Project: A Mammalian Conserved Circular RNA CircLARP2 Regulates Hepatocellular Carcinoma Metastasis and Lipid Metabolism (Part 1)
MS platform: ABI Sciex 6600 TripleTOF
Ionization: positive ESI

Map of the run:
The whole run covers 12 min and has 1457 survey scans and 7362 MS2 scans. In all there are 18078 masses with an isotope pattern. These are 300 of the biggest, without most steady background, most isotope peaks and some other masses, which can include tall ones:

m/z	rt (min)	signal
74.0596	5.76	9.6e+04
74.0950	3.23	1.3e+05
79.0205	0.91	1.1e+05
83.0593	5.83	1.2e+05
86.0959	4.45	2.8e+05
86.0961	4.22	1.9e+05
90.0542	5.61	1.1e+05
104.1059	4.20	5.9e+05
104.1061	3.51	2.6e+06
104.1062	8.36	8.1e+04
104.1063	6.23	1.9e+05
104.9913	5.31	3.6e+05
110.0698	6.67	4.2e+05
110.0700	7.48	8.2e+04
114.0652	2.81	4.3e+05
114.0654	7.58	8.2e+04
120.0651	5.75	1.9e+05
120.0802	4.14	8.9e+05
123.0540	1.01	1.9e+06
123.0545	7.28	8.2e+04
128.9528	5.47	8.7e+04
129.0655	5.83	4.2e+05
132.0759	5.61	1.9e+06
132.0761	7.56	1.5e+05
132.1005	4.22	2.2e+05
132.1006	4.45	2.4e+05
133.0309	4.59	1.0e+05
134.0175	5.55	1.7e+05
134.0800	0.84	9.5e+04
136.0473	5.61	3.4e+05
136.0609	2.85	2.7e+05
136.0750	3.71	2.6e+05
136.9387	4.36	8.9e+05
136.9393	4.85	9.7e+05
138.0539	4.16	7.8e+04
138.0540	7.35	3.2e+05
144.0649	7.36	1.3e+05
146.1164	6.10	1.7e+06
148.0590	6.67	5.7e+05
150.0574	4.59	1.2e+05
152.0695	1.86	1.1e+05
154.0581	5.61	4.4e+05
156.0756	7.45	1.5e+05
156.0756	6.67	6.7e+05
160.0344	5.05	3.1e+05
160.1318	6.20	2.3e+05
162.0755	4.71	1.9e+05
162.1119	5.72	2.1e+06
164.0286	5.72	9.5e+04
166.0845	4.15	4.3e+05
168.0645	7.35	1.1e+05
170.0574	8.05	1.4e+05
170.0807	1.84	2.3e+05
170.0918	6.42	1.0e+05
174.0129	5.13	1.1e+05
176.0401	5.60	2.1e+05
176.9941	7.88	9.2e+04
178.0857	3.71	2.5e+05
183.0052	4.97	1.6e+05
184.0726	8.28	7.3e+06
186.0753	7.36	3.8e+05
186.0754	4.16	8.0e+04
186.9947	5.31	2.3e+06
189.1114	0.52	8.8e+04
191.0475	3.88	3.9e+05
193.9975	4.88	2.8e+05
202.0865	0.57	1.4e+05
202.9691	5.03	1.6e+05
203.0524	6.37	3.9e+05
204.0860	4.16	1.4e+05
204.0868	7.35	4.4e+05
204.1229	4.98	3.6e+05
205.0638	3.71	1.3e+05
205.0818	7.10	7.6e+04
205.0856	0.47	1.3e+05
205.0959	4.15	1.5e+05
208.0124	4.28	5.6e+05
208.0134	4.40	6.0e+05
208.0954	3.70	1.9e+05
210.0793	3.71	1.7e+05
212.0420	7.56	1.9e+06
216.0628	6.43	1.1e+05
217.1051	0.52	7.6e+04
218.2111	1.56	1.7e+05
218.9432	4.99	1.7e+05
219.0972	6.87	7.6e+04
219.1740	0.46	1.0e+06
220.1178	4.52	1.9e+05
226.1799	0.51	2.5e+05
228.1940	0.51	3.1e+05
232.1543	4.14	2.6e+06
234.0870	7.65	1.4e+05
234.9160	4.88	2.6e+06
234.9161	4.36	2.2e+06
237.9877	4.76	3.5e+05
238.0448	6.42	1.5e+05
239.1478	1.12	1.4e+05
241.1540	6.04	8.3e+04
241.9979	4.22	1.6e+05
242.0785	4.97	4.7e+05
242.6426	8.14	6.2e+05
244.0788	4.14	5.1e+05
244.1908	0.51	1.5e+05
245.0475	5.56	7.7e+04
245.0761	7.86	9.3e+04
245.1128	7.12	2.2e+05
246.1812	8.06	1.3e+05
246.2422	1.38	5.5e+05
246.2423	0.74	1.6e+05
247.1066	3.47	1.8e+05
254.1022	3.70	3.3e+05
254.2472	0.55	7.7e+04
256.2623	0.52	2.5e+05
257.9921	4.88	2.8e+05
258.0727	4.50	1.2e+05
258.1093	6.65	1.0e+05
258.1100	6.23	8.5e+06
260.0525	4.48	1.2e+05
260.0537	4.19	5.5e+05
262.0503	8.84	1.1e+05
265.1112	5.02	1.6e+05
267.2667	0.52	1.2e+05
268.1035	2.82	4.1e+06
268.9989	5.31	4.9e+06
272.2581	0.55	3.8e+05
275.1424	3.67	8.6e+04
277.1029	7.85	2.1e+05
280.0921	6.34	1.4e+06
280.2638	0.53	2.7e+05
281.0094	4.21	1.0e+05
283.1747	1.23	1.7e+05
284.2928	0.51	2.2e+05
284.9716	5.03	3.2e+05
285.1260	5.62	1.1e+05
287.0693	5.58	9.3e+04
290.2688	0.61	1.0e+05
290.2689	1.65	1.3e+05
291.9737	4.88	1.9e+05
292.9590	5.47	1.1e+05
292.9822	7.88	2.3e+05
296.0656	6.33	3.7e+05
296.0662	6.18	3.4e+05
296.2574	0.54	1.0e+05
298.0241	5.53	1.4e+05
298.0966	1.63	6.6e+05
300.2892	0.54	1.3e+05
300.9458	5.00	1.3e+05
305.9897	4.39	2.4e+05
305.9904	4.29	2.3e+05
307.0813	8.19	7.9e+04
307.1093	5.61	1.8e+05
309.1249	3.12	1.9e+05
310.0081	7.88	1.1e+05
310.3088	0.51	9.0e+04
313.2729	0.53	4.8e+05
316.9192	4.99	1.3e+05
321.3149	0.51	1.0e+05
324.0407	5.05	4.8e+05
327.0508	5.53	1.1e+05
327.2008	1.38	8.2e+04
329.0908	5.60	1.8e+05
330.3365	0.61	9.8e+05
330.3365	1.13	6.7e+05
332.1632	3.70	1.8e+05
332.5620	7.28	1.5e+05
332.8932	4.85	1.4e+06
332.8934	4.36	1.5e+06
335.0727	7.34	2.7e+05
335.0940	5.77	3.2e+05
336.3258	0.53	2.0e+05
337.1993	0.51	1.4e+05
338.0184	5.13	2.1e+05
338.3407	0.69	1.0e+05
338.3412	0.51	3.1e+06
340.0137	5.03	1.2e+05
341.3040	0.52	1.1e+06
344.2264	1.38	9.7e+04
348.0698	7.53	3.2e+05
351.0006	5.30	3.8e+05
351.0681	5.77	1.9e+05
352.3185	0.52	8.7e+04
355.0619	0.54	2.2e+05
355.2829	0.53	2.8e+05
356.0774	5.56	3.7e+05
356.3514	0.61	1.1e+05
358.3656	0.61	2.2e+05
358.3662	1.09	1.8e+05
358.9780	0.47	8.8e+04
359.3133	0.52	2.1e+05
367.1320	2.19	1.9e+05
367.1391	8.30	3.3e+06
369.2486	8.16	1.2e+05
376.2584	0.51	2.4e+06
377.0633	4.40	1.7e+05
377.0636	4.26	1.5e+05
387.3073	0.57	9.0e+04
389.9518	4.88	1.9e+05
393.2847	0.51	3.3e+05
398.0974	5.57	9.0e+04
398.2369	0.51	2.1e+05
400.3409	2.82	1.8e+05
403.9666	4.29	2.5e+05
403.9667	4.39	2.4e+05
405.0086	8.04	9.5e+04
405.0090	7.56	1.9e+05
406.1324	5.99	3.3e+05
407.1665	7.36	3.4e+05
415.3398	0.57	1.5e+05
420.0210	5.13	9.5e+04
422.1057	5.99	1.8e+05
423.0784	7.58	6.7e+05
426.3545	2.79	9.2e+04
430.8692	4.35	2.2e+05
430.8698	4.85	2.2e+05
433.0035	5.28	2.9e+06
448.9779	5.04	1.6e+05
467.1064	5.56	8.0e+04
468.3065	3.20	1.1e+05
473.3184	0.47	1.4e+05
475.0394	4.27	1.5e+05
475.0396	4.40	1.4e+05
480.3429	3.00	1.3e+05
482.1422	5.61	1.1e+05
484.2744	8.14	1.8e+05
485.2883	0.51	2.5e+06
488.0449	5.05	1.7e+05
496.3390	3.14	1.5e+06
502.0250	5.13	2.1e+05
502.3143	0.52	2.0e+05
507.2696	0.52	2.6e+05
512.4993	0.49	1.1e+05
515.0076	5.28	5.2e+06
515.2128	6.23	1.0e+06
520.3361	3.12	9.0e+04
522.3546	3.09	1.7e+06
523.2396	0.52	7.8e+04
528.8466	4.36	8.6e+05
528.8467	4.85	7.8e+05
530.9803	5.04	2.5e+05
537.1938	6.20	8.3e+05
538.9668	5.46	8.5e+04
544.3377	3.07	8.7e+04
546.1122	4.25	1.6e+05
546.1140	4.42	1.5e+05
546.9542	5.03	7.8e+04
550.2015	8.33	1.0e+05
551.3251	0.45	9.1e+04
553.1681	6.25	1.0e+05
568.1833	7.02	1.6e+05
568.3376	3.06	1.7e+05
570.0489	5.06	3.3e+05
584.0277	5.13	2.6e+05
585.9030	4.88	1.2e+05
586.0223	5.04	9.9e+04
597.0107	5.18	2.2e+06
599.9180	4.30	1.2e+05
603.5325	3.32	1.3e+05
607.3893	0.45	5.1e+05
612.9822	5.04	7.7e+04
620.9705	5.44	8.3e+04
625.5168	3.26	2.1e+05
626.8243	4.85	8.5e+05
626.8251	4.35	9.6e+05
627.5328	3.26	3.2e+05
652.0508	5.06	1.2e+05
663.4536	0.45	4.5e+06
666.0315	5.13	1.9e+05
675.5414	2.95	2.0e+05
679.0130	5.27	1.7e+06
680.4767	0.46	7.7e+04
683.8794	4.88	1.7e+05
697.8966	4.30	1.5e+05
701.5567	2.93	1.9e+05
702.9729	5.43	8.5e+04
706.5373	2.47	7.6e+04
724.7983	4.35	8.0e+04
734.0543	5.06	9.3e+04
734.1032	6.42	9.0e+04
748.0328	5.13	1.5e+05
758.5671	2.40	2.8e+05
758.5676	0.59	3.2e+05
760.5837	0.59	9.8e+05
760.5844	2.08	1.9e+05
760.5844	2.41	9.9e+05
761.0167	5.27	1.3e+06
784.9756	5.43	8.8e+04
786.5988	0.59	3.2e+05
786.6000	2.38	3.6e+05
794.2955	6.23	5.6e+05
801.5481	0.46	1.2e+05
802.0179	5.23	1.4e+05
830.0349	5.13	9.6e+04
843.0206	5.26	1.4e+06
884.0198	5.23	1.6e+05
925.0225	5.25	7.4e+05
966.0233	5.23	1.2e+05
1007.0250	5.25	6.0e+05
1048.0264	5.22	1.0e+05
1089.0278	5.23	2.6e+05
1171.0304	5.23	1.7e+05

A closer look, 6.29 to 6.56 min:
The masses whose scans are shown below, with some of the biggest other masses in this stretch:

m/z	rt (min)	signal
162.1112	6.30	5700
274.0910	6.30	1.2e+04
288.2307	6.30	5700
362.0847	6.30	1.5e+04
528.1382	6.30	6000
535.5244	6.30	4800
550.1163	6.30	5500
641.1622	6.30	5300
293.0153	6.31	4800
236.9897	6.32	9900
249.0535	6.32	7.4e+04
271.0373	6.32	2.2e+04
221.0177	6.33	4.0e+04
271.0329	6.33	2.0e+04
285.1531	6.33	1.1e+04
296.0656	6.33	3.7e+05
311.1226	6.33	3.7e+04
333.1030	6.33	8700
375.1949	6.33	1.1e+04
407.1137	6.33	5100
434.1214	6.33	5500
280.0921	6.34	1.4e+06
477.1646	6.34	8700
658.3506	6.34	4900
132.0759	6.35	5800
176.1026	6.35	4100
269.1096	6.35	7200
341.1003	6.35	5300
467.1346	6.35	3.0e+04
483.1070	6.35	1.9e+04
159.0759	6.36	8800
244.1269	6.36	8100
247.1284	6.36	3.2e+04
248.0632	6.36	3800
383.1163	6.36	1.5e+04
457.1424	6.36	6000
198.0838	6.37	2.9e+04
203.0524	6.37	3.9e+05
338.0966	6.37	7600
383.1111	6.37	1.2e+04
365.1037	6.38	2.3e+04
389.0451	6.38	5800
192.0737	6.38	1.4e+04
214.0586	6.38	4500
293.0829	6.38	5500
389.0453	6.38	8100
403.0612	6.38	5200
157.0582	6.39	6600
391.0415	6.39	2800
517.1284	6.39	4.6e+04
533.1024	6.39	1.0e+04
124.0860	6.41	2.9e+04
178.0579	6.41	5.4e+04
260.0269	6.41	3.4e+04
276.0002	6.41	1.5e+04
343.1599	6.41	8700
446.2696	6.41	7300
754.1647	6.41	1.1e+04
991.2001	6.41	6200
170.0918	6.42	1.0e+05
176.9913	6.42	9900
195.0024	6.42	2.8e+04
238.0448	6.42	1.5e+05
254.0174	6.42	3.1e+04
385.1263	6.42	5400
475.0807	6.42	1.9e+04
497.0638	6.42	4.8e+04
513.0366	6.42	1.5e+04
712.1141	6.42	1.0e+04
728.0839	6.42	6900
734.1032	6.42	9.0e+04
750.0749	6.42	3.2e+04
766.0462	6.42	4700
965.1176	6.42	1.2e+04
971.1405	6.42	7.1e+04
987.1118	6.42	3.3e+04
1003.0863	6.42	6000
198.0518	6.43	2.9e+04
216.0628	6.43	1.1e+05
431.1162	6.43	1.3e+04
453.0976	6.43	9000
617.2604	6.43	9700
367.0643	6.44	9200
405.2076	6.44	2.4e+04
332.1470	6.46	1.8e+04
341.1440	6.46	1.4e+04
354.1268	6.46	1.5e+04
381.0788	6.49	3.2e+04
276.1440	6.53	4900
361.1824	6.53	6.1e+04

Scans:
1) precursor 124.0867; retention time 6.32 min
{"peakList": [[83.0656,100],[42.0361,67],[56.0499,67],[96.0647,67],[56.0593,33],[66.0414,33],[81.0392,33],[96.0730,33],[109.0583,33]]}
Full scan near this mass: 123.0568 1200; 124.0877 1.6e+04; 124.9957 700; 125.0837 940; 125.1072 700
Likely formula C6H9N3 ([M+H]+, ion C6H10N3+). Some main peaks are unassigned, so the spectrum may be mixed.

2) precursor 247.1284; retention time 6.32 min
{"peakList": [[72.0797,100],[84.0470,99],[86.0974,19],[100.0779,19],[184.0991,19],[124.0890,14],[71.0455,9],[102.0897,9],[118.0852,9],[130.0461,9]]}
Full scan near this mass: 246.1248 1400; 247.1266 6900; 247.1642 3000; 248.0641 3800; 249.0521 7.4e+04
Tentatively Val-Glu, CC(C)C(N)C(=O)NC(CCC(=O)O)C(=O)O or a related isomer (C10H18N2O5, [M+H]+). Some main peaks are unassigned, so the spectrum may be mixed.

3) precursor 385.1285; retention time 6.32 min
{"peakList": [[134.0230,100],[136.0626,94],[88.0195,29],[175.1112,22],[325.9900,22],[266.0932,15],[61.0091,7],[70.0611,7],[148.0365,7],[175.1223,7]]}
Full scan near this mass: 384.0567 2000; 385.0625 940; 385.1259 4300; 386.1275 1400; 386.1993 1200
[M+H]+ of C14H20N6O5S, probably S-adenosylhomocysteine, Nc1ncnc2c1ncn2C1OC(CSCCC(N)C(=O)O)C(O)C1O.
Candidates for C14H20N6O5S [M+H]+, with the chance of each:
  0.87 S-adenosylhomocysteine, Nc1ncnc2c1ncn2C1OC(CSCCC(N)C(=O)O)C(O)C1O
  0.13 other
Annotated peaks:
  61.0091 C2H5S+
  134.0230 C7H4NO2+
  136.0626 C5H6N5+ protonated adenine
  175.1223 C11H15N2+

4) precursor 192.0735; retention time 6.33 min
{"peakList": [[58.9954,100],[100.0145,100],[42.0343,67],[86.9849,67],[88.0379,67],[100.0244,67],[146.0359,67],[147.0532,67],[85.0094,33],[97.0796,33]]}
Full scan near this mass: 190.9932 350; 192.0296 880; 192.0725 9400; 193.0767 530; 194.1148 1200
Tentative composition C7H11N3NaO2+. Another ion of the same compound would help confirm this.
Annotated peaks:
  42.0343 C2H4N+
  86.9849 C4NaO+
  88.0379 C3H6NO2+
  147.0532 C6H8N2NaO+

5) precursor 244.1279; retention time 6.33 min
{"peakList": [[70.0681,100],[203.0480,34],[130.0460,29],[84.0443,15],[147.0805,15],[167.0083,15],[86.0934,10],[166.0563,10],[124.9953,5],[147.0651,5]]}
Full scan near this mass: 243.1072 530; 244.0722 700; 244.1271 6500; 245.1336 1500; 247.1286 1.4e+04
Ion formula C10H18N3O4+; adduct and structure open. A better scan would help confirm this. Some main peaks are unassigned, so the spectrum may be mixed.

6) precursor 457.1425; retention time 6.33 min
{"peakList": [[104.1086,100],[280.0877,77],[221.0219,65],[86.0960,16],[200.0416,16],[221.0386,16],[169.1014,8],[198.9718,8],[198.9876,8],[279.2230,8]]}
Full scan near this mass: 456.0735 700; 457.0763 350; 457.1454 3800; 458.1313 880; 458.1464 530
Small ions: 169.1014 C13H13+, 86.0960 C5H12N+.

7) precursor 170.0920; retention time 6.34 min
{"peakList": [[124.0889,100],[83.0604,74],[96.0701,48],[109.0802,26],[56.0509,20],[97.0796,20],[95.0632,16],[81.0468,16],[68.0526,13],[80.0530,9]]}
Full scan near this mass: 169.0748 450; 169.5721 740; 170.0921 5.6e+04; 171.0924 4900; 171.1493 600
Tentative composition C7H12N3O2+. The call may need more than this one scan.

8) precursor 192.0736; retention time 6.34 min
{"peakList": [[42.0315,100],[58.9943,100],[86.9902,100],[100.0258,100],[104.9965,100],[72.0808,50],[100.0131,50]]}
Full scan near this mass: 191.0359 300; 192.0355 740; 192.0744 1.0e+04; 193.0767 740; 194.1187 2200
Tentative composition C7H11N3NaO2+. Another ion of the same compound would help confirm this.
Annotated peaks:
  72.0808 C4H10N+

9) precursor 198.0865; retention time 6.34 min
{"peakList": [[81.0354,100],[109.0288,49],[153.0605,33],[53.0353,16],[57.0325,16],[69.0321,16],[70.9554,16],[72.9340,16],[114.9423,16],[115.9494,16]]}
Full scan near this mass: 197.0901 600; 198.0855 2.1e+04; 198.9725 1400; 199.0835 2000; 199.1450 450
Ion formula C6H13N3NaO3+; adduct and structure open. Another ion of the same compound would help confirm this. Some main peaks are unassigned, so the spectrum may be mixed.

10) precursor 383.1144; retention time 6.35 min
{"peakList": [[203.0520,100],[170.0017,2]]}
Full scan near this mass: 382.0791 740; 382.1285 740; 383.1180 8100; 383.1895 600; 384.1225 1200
Tentative composition C12H24NaO12+. Another ion of the same compound would help confirm this.
Annotated peaks:
  203.0520 C6H12NaO6+

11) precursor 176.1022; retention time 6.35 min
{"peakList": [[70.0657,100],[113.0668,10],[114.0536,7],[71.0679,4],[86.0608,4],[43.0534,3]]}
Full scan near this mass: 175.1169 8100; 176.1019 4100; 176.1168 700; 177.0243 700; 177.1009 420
Comes out with scan 9, and together they fit one molecule, C6H13N3O3, as [M+Na]+ there and [M+H]+ here. Level 2: Citrulline | C6H13N3O3 | [M+H]+ | N=C(O)NCCCC(N)C(=O)O.
Annotated peaks:
  70.0657 C4H8N+
  86.0608 C4H8NO+
  114.0536 C5H8NO2+

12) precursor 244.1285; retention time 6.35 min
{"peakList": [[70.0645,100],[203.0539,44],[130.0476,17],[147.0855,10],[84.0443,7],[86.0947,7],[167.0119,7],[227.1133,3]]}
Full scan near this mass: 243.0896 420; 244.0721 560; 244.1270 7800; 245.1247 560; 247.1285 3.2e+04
Likely Pro-Gln, NC(=O)CCC(NC(=O)C1CCCN1)C(=O)O or a close isomer (C10H17N3O4, [M+H]+). A better scan would help confirm this.
Annotated peaks:
  70.0645 C4H8N+
  84.0443 C4H6NO+

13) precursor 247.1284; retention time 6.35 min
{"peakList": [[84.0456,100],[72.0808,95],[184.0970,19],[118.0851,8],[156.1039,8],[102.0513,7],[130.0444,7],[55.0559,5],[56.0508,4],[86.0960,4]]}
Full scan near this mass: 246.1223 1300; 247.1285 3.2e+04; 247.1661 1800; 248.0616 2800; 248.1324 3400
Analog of gamma-Glutamylleucine (CC(C)CC(NC(=O)CCC(N)C(=O)O)C(=O)O); mass difference -14.0157, -CH2. So [M+H]+ of C10H18N2O5. Probably one CH2 fewer (demethylated form or lower homolog); the site is not known. The formula is firmer than the structure.
Annotated peaks:
  72.0808 C4H10N+
  84.0456 C4H6NO+
  86.0960 C5H12N+
  118.0851 C5H12NO2+
  184.0970 C9H14NO3+

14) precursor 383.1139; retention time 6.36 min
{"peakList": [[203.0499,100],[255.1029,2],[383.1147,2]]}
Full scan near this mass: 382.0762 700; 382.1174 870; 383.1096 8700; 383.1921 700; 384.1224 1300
Tentative composition C12H24NaO12+. Another ion of the same compound would help confirm this. Some main peaks are unassigned, so the spectrum may be mixed.

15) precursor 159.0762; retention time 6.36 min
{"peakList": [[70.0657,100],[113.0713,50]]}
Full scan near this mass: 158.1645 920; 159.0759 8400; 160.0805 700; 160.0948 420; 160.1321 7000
Likely formula C6H10N2O3 ([M+H]+, ion C6H11N2O3+).
Candidates for C6H10N2O3 [M+H]+, with the chance of each:
  0.06 6-methyl-2-oxo-1,3-diazinane-4-carboxylic acid, CC1CC(C(=O)O)NC(=O)N1
  0.04 2-oxo-1,3-diazepane-4-carboxylic acid, O=C1NCCCC(C(=O)O)N1
  0.90 other
Annotated peaks:
  70.0657 C4H8N+
  113.0713 C5H9N2O+

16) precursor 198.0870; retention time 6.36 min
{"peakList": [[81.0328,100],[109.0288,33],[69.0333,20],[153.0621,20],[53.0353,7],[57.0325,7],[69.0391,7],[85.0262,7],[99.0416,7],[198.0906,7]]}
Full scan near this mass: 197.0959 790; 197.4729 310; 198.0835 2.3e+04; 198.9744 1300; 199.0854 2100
Comes out with scan 11, and together they fit one molecule, C6H13N3O3, as [M+H]+ there and [M+Na]+ here. Going by this scan only: Formula candidates: C8H12N3O3+ 0.79. Top candidate: [M+H]+ of C8H11N3O3. Assuming C8H12N3O3+: fragment formulas: 109.0288 C6H5O2+, 81.0328 C5H5O+, 69.0333 C4H5O+, 57.0325 C3H5O+.

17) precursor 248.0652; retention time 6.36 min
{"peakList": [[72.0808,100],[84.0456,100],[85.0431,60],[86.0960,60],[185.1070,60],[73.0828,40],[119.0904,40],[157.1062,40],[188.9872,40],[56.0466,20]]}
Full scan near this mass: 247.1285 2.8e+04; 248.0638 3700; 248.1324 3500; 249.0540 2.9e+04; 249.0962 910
Tentative composition C7H16NNaO5P+. Another ion of the same compound would help confirm this. The spectrum may be mixed.

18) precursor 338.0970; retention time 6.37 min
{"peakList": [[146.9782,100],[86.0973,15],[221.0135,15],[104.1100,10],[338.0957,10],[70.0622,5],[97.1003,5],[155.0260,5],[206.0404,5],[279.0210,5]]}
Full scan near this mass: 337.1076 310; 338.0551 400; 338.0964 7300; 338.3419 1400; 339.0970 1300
Formula candidates: C15H17FN3O3S+ 0.90. Top candidate: [M+H]+ of C15H16FN3O3S. Assuming C15H17FN3O3S+: assigned ions: 279.0210 C12H8FN2O3S+, 97.1003 C7H13+, 86.0973 C5H12N+.

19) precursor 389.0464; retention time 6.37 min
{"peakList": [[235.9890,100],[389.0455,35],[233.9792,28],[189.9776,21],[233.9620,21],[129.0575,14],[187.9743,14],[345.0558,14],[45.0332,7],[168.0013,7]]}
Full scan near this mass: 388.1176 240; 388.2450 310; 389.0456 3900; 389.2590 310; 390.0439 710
Mass differences fit CO2 to 345.0558. Small ions: 45.0332 C2H5O+. Formula candidates: C14H17N2O7S2+ 0.17.

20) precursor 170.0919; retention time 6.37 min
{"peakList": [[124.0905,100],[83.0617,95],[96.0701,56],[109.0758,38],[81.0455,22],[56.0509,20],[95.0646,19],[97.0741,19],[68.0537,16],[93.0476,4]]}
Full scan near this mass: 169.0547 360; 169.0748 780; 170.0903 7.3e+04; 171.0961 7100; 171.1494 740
Tentative composition C7H12N3O2+. The call may need more than this one scan. Some main peaks are unassigned, so the spectrum may be mixed.

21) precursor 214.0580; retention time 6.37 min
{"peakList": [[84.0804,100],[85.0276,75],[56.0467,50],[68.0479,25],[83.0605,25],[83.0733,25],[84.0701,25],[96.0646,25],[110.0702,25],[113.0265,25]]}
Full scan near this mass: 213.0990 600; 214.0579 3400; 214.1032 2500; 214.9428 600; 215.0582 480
Appears at about the same time as scan 11, and the two masses fit one molecule, C6H13N3O3, as [M+H]+ there and [M+K]+ here. [M+K]+ of C6H13N3O3, probably Citrulline, NC(=O)NCCCC(N)C(=O)O. Another ion of the same compound would help confirm this.
Annotated peaks:
  68.0479 C4H6N+
  83.0605 C4H7N2+
  84.0804 C5H10N+
  85.0276 C4H5O2+
  110.0702 C5H8N3+

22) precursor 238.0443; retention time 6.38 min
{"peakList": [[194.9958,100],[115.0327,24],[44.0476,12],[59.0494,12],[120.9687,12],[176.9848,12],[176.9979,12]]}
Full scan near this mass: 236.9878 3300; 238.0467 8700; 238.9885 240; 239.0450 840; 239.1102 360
Ion formula C5H14NNaO6P+; adduct and structure open. Another ion of the same compound would help confirm this. Some main peaks are unassigned, so the spectrum may be mixed.

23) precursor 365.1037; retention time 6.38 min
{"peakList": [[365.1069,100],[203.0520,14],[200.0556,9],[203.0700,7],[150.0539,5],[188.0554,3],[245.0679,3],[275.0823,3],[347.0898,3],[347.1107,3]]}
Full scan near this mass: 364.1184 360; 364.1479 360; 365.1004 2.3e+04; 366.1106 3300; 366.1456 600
Tentative composition C12H22NaO11+.

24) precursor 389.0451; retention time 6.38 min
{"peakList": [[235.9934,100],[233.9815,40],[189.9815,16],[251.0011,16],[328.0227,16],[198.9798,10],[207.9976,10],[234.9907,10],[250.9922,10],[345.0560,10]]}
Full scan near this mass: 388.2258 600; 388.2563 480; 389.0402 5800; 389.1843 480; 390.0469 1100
Mass differences fit CO2 to 345.0560. Formula candidates: C14H17N2O7S2+ 0.10; C12H14N4O9P+ 0.08.

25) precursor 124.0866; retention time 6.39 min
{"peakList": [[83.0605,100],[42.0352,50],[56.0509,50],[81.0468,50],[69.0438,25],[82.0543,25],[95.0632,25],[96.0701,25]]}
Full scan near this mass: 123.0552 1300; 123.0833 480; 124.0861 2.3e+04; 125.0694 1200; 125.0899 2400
Formula candidates: C6H10N3+ 0.60. Assuming C6H10N3+: assigned ions: 83.0605 C4H7N2+, 69.0438 C3H5N2+, 56.0509 C3H6N+, 42.0352 C2H4N+.

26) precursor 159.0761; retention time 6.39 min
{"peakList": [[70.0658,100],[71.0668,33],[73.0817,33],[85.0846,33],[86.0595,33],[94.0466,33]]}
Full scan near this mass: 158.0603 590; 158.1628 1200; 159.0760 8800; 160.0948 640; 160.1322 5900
Likely formula C6H10N2O3 ([M+H]+, ion C6H11N2O3+). A better scan would help confirm this.
Annotated peaks:
  70.0658 C4H8N+
  86.0595 C4H8NO+

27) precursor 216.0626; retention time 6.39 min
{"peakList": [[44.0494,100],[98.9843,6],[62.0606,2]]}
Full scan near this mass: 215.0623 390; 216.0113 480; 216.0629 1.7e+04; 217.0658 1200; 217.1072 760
Elutes with scan 22, and the two masses fit one molecule, C5H14NO6P, as [M+Na]+ there and [M+H]+ here. [M+H]+ of C5H14NO6P, probably glycerol-3-phosphoethanolamine, NCCOP(=O)(O)OCC(O)CO.
Candidates for C5H14NO6P [M+H]+, with the chance of each:
  0.77 glycerol-3-phosphoethanolamine, NCCOP(=O)(O)OCC(O)CO
  0.23 other
Annotated peaks:
  44.0494 C2H6N+
  98.9843 H4O4P+

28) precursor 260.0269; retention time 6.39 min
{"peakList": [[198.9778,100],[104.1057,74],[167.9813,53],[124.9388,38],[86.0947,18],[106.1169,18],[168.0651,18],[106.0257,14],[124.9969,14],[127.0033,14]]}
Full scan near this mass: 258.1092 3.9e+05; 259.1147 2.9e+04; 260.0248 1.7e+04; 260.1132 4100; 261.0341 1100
Appears at about the same time as scan 22, and the two masses fit one molecule, C5H14NO6P, as [M+Na]+ there and [M+2Na-H]+ here. Going by this scan only: Unknown.

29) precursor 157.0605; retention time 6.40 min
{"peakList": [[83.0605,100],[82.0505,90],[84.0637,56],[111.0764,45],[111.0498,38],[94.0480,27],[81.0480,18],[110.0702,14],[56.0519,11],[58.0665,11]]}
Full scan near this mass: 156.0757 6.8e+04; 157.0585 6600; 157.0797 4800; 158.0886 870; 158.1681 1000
Tentative composition C6H9N2O3+. The call may need more than this one scan. Some main peaks are unassigned, so the spectrum may be mixed.

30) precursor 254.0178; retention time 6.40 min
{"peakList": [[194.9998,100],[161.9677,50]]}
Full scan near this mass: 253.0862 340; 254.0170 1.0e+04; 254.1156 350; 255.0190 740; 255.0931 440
Appears at about the same time as scan 27, and the two masses fit one molecule, C5H14NO6P, as [M+H]+ there and [M+K]+ here. The ion is then C5H14KNO6P+.

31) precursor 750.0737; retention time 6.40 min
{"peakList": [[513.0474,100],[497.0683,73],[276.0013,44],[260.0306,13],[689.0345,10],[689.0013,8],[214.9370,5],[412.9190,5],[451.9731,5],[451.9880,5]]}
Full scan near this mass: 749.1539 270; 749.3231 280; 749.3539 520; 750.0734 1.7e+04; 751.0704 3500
Formula candidates: C30H25NO20P+ 0.21.

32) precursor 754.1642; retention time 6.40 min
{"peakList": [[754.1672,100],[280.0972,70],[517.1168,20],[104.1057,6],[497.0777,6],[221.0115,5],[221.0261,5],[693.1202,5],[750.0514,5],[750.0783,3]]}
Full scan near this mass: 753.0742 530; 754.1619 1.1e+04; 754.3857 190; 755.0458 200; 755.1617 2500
Small ions: 104.1057 C5H14NO+. Formula candidates: C28H36NO23+ 0.22.

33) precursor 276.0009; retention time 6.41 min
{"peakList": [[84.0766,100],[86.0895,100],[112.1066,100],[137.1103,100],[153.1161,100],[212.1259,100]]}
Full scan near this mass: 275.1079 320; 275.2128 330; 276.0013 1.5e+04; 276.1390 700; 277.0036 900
Ion formula C5H13KNNaO6P+; adduct and structure open. Another ion of the same compound would help confirm this. Some main peaks are unassigned, so the spectrum may be mixed.

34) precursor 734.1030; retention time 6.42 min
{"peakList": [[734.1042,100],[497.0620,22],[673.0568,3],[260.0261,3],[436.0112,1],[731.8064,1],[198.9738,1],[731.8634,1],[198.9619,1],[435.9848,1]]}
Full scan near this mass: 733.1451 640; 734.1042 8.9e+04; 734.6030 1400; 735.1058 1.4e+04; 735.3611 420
Formula candidates: C38H25NO13P+ 0.21.

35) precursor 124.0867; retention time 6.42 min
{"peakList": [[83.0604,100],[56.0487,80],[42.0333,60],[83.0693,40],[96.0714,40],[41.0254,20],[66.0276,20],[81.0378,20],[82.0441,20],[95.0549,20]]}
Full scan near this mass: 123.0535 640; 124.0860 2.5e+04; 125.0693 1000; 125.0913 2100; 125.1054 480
Ion formula C6H10N3+; adduct and structure open. Possibly formed in the source.
Annotated peaks:
  42.0333 C2H4N+
  56.0487 C3H6N+
  83.0604 C4H7N2+

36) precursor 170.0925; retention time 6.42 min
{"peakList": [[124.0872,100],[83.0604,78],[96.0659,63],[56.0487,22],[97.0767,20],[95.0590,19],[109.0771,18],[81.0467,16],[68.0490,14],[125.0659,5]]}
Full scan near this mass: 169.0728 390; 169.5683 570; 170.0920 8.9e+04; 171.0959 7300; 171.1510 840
[M+H]+ of C7H11N3O2, probably 1-Methyl-L-histidine, Cn1cnc(CC(N)C(=O)O)c1.
Candidates for C7H11N3O2 [M+H]+, with the chance of each:
  0.87 1-Methyl-L-histidine, Cn1cnc(CC(N)C(=O)O)c1
  0.13 other
Annotated peaks:
  56.0487 C3H6N+
  68.0490 C4H6N+
  83.0604 C4H7N2+
  95.0590 C5H7N2+
  97.0767 C5H9N2+
  109.0771 C6H9N2+
  124.0872 C6H10N3+

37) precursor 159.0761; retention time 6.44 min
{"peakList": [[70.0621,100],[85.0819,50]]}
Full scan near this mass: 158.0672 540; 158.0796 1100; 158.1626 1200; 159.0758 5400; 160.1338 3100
Tentative composition C6H11N2O3+.

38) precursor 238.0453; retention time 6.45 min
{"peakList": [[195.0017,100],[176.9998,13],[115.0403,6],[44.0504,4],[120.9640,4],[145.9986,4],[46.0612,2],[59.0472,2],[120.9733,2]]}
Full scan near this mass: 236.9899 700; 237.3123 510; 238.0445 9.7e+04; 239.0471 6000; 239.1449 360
Comes out with scan 27, and the two masses fit one molecule, C5H14NO6P, as [M+H]+ there and [M+Na]+ here. [M+Na]+ of C5H14NO6P; best candidate, uncertain: glycerol-3-phosphoethanolamine, NCCOP(=O)(O)OCC(O)CO.
Candidates for C5H14NO6P [M+Na]+, with the chance of each:
  0.59 glycerol-3-phosphoethanolamine, NCCOP(=O)(O)OCC(O)CO
  0.41 other
Annotated peaks:
  44.0504 C2H6N+
  115.0403 C5H7O3+
  195.0017 C3H9NaO6P+

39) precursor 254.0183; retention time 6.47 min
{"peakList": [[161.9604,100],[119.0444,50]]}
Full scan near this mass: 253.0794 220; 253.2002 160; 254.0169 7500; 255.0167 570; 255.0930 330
Appears at about the same time as scan 27, and the two masses fit one molecule, C5H14NO6P, as [M+H]+ there and [M+K]+ here. That would make the ion C5H14KNO6P+.

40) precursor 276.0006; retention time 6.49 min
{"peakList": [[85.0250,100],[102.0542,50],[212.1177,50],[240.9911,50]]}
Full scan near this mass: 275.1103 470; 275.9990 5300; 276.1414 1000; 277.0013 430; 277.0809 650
Ion formula C5H13KNNaO6P+; adduct and structure open. Another ion of the same compound would help confirm this.
Annotated peaks:
  85.0250 C2H6NaO2+
  102.0542 C4H8NO2+

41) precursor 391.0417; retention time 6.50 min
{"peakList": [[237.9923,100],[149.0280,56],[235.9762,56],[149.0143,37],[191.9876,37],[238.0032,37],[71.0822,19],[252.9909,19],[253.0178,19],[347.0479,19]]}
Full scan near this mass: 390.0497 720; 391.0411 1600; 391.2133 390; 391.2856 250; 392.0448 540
Likely inorganic or metal-containing ion. A better scan would help confirm this.

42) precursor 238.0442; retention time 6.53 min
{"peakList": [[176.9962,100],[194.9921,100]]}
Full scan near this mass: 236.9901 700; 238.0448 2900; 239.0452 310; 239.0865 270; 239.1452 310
Elutes with scan 27, and together they fit one molecule, C5H14NO6P, as [M+H]+ there and [M+Na]+ here. The ion is then C5H14NNaO6P+.

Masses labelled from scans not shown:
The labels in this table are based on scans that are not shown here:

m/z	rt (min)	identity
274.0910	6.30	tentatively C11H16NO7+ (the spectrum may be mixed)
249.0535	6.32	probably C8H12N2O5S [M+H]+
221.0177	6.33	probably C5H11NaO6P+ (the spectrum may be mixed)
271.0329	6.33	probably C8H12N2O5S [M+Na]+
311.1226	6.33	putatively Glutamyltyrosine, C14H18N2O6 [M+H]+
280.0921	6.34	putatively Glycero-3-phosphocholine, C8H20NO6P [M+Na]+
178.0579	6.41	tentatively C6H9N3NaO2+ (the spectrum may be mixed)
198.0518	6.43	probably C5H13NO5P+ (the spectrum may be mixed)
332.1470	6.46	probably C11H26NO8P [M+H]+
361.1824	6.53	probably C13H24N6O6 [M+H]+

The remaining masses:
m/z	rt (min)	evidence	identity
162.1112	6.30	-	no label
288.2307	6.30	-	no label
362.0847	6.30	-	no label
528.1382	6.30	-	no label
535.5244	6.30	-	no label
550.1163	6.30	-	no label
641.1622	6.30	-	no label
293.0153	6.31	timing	probably [M+2Na-H]+ of the molecule that gives 249.0535 (C8H12N2O5S)
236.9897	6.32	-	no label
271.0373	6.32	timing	probably [M+Na]+ of the molecule that gives 249.0535 (C8H12N2O5S)
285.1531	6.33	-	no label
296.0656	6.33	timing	probably [M+K]+ of the molecule that gives 280.0921 (putatively Glycero-3-phosphocholine)
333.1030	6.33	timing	probably [M+Na]+ of the molecule that gives 311.1226 (putatively Glutamyltyrosine)
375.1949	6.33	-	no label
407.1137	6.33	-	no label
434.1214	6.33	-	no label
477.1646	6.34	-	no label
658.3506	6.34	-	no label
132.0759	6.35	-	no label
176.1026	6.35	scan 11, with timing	probably [M+H]+ of the molecule that gives 214.0586 (likely Citrulline)
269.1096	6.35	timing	probably [M+Na]+ of the molecule that gives 247.1284 (tentatively Val-Glu or an isomer)
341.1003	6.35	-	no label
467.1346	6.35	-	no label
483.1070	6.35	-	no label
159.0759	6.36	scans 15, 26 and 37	probably C6H10N2O3 [M+H]+
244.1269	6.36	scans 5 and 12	likely Pro-Gln or an isomer, C10H17N3O4 [M+H]+
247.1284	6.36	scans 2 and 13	tentatively Val-Glu or an isomer, C10H18N2O5 [M+H]+ (the spectrum may be mixed)
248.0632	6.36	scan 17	tentatively C7H16NNaO5P+ (the spectrum may be mixed)
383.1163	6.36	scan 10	tentatively C12H24NaO12+
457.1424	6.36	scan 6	no label
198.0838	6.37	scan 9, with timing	probably [M+Na]+ of the molecule that gives 214.0586 (likely Citrulline)
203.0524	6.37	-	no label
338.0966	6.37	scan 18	no label
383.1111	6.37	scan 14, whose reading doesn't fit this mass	no label
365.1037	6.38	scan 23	tentatively C12H22NaO11+
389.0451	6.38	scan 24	no label
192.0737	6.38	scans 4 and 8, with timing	probably [M+Na]+ of the molecule that gives 170.0918 (likely 1-Methyl-L-histidine)
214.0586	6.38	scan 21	likely Citrulline, C6H13N3O3 [M+K]+
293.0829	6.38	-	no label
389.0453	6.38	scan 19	no label
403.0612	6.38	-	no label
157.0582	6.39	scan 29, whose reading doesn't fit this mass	no label
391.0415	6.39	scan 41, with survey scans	probably an isotope peak of 389.0453
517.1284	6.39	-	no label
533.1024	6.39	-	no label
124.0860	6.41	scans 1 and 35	probably C6H9N3 [M+H]+ (the spectrum may be mixed)
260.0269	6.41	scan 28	no label
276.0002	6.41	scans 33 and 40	probably C5H13KNNaO6P+ (the spectrum may be mixed)
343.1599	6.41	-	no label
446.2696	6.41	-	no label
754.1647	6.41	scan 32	no label
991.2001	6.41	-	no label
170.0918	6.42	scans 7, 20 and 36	likely 1-Methyl-L-histidine, C7H11N3O2 [M+H]+
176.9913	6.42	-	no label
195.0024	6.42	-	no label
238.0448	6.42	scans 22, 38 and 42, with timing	probably [M+Na]+ of the molecule that gives 216.0628 (likely glycerol-3-phosphoethanolamine)
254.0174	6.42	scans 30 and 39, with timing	probably [M+K]+ of the molecule that gives 216.0628 (likely glycerol-3-phosphoethanolamine)
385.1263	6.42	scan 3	likely S-adenosylhomocysteine, C14H20N6O5S [M+H]+
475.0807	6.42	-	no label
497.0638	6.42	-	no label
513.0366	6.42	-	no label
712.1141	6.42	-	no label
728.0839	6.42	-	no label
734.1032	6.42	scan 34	no label
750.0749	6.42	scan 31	no label
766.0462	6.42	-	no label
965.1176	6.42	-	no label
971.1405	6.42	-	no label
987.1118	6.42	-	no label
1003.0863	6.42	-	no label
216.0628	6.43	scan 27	likely glycerol-3-phosphoethanolamine, C5H14NO6P [M+H]+
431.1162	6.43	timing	probably [2M+H]+ of the molecule that gives 216.0628 (likely glycerol-3-phosphoethanolamine)
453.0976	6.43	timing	probably [2M+Na]+ of the molecule that gives 216.0628 (likely glycerol-3-phosphoethanolamine)
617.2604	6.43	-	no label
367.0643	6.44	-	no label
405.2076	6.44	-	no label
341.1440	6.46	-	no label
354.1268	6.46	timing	probably [M+Na]+ of the molecule that gives 332.1470 (C11H26NO8P)
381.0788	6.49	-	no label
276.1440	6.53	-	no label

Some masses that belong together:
- At 6.32 min, 3 masses probably come from one molecule, C8H12N2O5S: 249.0535 [M+H]+, 271.0373 [M+Na]+ and 293.0153 [M+2Na-H]+.
- At 6.33 min, 2 masses probably come from one molecule, putatively Glutamyltyrosine (C14H18N2O6): 311.1226 [M+H]+ and 333.1030 [M+Na]+.
- At 6.34 min, 2 masses probably come from one molecule, putatively Glycero-3-phosphocholine (C8H20NO6P): 280.0921 [M+Na]+ and 296.0656 [M+K]+.
- At 6.36 min, 2 masses probably come from one molecule, tentatively Val-Glu or an isomer (C10H18N2O5): 247.1284 [M+H]+ and 269.1096 [M+Na]+.
- At 6.38 min, 3 masses probably come from one molecule, likely Citrulline (C6H13N3O3): 214.0586 [M+K]+, 176.1026 [M+H]+ and 198.0838 [M+Na]+.
- At 6.42 min, 2 masses probably come from one molecule, likely 1-Methyl-L-histidine (C7H11N3O2): 170.0918 [M+H]+ and 192.0737 [M+Na]+.
- At 6.43 min, 5 masses probably come from one molecule, likely glycerol-3-phosphoethanolamine (C5H14NO6P): 216.0628 [M+H]+, 238.0448 [M+Na]+, 254.0174 [M+K]+, 431.1162 [2M+H]+ and 453.0976 [2M+Na]+.
- At 6.46 min, 2 masses probably come from one molecule, C11H26NO8P: 332.1470 [M+H]+ and 354.1268 [M+Na]+.